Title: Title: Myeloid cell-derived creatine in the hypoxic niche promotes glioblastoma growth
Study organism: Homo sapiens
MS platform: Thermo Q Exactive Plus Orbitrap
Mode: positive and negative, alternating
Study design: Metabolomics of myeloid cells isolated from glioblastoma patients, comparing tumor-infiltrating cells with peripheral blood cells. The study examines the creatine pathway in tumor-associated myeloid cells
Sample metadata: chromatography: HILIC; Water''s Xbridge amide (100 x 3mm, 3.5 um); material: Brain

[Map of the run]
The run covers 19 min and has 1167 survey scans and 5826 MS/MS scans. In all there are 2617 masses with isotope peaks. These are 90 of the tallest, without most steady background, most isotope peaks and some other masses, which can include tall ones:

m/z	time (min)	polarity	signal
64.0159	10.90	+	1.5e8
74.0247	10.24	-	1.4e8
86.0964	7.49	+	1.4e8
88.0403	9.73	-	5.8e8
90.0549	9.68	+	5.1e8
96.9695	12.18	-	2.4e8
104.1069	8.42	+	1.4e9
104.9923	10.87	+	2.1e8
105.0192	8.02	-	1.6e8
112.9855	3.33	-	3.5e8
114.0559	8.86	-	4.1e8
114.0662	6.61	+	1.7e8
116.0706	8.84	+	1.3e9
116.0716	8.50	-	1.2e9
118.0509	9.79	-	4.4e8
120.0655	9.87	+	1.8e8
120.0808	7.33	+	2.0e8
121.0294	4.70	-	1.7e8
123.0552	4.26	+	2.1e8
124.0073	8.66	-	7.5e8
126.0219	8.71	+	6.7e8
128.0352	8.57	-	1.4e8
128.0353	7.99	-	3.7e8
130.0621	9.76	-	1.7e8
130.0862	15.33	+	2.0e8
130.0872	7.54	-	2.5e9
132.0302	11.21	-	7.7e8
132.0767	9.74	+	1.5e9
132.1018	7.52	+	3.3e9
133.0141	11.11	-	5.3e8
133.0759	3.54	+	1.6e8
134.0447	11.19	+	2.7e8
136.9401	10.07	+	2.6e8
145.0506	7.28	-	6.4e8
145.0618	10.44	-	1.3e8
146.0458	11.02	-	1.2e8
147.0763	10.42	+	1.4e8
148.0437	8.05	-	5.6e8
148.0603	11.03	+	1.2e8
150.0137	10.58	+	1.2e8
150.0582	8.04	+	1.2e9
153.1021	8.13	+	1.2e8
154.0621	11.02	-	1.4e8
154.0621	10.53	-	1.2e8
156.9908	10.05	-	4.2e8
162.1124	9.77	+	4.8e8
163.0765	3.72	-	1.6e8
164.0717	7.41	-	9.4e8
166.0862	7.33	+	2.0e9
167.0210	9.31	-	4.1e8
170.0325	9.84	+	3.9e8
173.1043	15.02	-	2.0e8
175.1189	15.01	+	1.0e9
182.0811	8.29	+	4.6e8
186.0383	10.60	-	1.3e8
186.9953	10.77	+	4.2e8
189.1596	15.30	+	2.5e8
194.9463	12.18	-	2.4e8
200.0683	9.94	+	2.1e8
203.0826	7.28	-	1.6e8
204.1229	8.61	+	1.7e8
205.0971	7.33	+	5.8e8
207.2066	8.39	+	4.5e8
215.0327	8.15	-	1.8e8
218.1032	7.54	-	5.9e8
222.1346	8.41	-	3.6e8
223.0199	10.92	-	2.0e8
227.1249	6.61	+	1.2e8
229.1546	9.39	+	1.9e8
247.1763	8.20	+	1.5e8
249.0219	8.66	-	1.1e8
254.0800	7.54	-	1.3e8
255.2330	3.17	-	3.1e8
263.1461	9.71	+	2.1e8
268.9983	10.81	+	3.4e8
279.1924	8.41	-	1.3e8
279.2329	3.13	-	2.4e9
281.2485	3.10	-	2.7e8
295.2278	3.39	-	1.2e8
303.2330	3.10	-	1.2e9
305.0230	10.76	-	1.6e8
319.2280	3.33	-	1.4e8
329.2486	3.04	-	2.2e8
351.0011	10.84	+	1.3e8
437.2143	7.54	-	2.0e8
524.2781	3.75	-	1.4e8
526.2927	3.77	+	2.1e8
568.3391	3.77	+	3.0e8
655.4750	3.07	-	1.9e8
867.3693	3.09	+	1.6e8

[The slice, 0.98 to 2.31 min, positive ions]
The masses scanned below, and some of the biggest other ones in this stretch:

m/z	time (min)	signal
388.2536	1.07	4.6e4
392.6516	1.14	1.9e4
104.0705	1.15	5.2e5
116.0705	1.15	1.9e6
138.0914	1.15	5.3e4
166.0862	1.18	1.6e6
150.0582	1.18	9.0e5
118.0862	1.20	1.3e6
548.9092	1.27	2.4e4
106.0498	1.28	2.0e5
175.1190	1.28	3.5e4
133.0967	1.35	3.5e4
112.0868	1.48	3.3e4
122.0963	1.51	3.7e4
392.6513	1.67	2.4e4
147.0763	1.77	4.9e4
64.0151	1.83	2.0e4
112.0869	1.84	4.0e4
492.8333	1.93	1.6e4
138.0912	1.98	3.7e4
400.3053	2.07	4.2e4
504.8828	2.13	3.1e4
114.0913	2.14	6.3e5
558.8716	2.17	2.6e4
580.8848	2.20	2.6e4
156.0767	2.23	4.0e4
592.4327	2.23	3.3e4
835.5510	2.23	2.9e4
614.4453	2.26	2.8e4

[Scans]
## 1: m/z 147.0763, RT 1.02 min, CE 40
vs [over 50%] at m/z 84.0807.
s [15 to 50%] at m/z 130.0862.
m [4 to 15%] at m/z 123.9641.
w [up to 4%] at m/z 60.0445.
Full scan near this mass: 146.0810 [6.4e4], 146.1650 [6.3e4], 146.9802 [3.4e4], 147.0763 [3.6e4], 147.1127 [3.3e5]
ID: Ion formula C5H11N2O3+; adduct and structure open. The spectrum may be mixed.

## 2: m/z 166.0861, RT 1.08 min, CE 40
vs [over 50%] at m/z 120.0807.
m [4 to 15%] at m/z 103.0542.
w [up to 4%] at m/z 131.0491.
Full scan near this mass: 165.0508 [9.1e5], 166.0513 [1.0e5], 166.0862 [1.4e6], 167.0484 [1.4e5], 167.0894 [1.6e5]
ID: C9H11NO2, seen as [M+H]+; assigned to Phenylalanine, NC(Cc1ccccc1)C(=O)O. Class: Carboxylic acids and derivatives.
Candidates for C9H11NO2 [M+H]+, with the chance of each: Phenylalanine, NC(Cc1ccccc1)C(=O)O (0.94); none of these (0.06)
Peaks: 120.0807 C8H10N+ phenylalanine immonium; 103.0542 C8H7+

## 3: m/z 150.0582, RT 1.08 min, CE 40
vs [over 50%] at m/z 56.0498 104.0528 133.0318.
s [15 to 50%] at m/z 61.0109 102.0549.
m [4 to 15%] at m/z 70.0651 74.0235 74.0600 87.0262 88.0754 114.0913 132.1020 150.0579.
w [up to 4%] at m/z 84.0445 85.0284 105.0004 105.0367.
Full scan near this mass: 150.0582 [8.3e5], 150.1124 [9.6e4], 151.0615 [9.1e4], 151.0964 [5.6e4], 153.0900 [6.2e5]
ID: Level 2: Methionine | C5H11NO2S | [M+H]+ | CSCCC(N)C(=O)O. (Organic acids and derivatives > Carboxylic acids and derivatives).
Peaks: 150.0579 C5H12NO2S+ (precursor); 133.0318 C5H9O2S+; 105.0367 C4H9OS+; 104.0528 C4H10NS+; 102.0549 C4H8NO2+; 87.0262 C4H7S+; 85.0284 C4H5O2+; 84.0445 C4H6NO+; 74.0600 C3H8NO+; 74.0235 C2H4NO2+; 61.0109 C2H5S+; 56.0498 C3H6N+

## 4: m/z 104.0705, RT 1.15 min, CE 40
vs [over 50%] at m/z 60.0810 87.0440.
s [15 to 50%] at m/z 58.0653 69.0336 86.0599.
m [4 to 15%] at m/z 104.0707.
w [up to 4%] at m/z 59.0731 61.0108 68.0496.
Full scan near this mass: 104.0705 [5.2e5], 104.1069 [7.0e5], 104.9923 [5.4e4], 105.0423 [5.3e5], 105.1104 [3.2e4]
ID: Ion formula C4H10NO2+; adduct and structure open.
Peaks: 104.0707 C4H10NO2+ (precursor); 87.0440 C4H7O2+; 86.0599 C4H8NO+; 69.0336 C4H5O+; 60.0810 C3H10N+; 58.0653 C3H8N+

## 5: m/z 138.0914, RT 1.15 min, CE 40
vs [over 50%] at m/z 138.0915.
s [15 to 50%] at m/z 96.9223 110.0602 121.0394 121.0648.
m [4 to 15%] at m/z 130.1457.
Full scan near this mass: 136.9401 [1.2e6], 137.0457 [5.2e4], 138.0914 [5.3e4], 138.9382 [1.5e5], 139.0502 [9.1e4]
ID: C8H12NO+; most likely C8H11NO as [M+H]+. No structure assigned.

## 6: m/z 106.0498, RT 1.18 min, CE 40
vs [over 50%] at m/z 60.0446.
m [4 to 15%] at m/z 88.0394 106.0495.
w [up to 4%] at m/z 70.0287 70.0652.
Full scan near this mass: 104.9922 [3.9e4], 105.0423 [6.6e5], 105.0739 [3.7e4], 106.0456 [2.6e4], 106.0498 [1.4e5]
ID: C3H8NO3+; most likely C3H7NO3 as [M+H]+. No structure assigned. Class: Carboxylic acids and derivatives.
Candidates for C3H7NO3 [M+H]+, with the chance of each: SERINE, NC(CO)C(=O)O (0.46); none of these (0.54)
Peaks: 106.0495 C3H8NO3+ (precursor); 88.0394 C3H6NO2+; 60.0446 C2H6NO+

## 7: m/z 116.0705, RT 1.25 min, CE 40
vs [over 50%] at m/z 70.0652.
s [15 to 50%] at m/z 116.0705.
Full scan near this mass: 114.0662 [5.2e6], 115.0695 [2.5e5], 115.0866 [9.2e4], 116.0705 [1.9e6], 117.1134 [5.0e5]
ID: Ion formula C5H10NO2+; adduct and structure open. Class: Carboxylic acids and derivatives. May be an in-source fragment.
Peaks: 116.0705 C5H10NO2+ (precursor); 70.0652 C4H8N+

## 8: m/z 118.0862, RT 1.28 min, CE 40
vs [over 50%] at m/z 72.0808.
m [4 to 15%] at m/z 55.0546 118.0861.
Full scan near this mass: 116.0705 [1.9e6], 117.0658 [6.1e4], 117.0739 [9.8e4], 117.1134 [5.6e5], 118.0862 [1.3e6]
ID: Ion formula C5H12NO2+; adduct and structure open.
Peaks: 118.0861 C5H12NO2+ (precursor); 72.0808 C4H10N+; 55.0546 C4H7+

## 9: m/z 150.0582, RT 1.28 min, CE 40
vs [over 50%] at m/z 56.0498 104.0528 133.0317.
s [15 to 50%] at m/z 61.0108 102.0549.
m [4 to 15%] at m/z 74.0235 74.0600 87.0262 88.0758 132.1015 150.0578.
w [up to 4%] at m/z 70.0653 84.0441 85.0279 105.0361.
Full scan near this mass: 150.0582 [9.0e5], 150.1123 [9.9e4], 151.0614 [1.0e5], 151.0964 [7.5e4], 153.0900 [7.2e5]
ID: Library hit: Methionine; C5H11NO2S; [M+H]+; CSCCC(N)C(=O)O.
Peaks: 150.0578 C5H12NO2S+ (precursor); 133.0317 C5H9O2S+; 105.0361 C4H9OS+; 104.0528 C4H10NS+; 102.0549 C4H8NO2+; 87.0262 C4H7S+; 85.0279 C4H5O2+; 84.0441 C4H6NO+; 74.0600 C3H8NO+; 74.0235 C2H4NO2+; 61.0108 C2H5S+; 56.0498 C3H6N+

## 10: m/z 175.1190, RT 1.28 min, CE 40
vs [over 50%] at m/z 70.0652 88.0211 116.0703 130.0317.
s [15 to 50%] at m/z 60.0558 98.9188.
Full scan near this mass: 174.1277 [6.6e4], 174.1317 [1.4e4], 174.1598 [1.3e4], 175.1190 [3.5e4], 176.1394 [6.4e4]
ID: [M+H]+ of C6H14N4O2; best candidate, uncertain: Arginine, NC(N)=NCCCC(N)C(=O)O.
Candidates for C6H14N4O2 [M+H]+, with the chance of each: Arginine, NC(N)=NCCCC(N)C(=O)O (0.66); none of these (0.34)
Peaks: 116.0703 C5H10NO2+; 70.0652 C4H8N+

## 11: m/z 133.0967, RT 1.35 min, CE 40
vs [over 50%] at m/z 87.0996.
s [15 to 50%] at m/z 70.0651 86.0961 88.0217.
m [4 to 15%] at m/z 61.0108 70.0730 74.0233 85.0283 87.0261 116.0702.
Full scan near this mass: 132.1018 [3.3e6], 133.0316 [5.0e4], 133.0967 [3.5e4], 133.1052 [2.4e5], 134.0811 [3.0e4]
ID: Ion formula C5H13N2O2+; adduct and structure open. Some main peaks are unassigned, so the spectrum may be mixed. The spectrum may be mixed.

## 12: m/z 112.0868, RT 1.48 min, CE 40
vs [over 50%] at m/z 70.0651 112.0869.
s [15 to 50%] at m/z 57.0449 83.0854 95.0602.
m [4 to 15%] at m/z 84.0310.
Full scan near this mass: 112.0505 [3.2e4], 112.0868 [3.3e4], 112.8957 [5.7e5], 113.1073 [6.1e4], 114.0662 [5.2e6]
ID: C5H10N3+; most likely C5H9N3 as [M+H]+. No structure assigned. The spectrum may be mixed.
Peaks: 112.0869 C5H10N3+ (precursor); 95.0602 C5H7N2+; 70.0651 C4H8N+; 57.0449 C2H5N2+

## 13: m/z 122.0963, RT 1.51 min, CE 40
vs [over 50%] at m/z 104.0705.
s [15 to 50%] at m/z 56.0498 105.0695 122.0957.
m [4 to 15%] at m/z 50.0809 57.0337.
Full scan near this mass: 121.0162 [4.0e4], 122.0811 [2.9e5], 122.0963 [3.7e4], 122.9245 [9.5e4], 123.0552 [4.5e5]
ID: Ion formula C8H12N+; adduct and structure open. The spectrum may be mixed.

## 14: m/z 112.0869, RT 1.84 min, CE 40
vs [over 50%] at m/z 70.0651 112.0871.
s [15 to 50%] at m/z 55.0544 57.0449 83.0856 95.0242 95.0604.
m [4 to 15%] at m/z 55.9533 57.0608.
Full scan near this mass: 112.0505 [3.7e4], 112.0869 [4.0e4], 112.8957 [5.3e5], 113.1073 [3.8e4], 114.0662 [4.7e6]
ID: C5H10N3+; most likely C5H9N3 as [M+H]+. No structure assigned.
Candidates for C5H9N3 [M+H]+, with the chance of each: 2,5-dihydropyrrole-1-carboximidamide, N=C(N)N1CC=CC1 (0.23); 5-imino-3,4-dihydro-2H-pyridin-6-amine, N=C1CCCN=C1N (0.13); 6-methyl-4,5-dihydropyrimidin-2-amine, CC1=NC(N)=NCC1 (0.07); none of these (0.57)
Peaks: 112.0871 C5H10N3+ (precursor); 95.0604 C5H7N2+; 70.0651 C4H8N+; 57.0449 C2H5N2+; 55.0544 C4H7+

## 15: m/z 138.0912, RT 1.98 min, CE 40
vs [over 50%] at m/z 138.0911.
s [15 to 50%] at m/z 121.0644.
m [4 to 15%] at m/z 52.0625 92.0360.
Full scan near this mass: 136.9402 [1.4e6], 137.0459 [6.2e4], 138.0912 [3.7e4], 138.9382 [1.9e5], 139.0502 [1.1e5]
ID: Ion formula C8H12NO+; adduct and structure open.
Peaks: 138.0911 C8H12NO+ (precursor); 121.0644 C8H9O+

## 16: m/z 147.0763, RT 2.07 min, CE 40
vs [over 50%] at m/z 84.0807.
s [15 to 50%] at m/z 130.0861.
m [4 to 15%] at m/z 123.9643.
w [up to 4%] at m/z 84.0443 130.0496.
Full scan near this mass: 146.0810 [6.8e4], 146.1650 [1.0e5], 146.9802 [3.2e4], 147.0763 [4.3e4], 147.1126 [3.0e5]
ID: Ion formula C5H11N2O3+; adduct and structure open. The spectrum may be mixed.

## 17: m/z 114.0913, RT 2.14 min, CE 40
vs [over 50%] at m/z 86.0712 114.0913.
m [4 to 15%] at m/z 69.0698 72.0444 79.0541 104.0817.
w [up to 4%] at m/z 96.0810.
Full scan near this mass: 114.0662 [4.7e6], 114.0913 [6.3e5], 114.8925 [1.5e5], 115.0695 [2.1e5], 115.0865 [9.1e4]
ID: Ion formula probably C6H12NO+. May be an in-source fragment. The spectrum may be mixed.

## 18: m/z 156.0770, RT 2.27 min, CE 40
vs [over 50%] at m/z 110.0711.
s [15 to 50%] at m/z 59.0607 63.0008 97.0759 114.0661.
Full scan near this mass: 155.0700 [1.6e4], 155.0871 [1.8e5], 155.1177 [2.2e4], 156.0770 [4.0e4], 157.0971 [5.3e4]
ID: C6H10N3O2+; most likely C6H9N3O2 as [M+H]+. No structure assigned.
Candidates for C6H9N3O2 [M+H]+, with the chance of each: histidine, NC(Cc1c[nH]cn1)C(=O)O (0.36); none of these (0.64)
Peaks: 114.0661 C4H8N3O+; 110.0711 C5H8N3+; 97.0759 C5H9N2+; 59.0607 C2H7N2+

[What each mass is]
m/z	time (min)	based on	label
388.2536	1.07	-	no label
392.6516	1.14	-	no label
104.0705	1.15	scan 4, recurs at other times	C4H10NO2+ (perhaps background, or a peak's tail)
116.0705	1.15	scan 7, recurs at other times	C5H10NO2+ (perhaps background, or a peak's tail)
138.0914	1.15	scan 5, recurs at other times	probably C8H11NO [M+H]+ (perhaps background, or a peak's tail)
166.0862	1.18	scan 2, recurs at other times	Phenylalanine, C9H11NO2 [M+H]+ (perhaps background, or a peak's tail)
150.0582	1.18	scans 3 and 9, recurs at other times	putatively Methionine, C5H11NO2S [M+H]+ (perhaps background, or a peak's tail)
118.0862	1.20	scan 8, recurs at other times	C5H12NO2+ (perhaps background, or a peak's tail)
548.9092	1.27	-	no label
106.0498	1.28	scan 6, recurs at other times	probably C3H7NO3 [M+H]+ (perhaps background, or a peak's tail)
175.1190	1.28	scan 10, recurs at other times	tentatively Arginine, C6H14N4O2 [M+H]+ (perhaps background, or a peak's tail)
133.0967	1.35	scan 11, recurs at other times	probably C5H13N2O2+ (the spectrum may be mixed) (perhaps background, or a peak's tail)
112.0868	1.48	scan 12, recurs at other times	probably C5H9N3 [M+H]+ (the spectrum may be mixed) (perhaps background, or a peak's tail)
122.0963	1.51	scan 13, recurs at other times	probably C8H12N+ (the spectrum may be mixed) (perhaps background, or a peak's tail)
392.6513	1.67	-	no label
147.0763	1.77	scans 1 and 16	probably C5H11N2O3+ (the spectrum may be mixed)
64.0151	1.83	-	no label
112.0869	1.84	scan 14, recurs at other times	probably C5H9N3 [M+H]+ (perhaps background, or a peak's tail)
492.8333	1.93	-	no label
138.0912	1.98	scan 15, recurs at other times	C8H12NO+ (perhaps background, or a peak's tail)
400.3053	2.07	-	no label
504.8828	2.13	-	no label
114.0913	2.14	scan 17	tentatively C6H12NO+ (the spectrum may be mixed)
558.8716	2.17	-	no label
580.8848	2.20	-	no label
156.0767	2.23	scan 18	probably C6H9N3O2 [M+H]+
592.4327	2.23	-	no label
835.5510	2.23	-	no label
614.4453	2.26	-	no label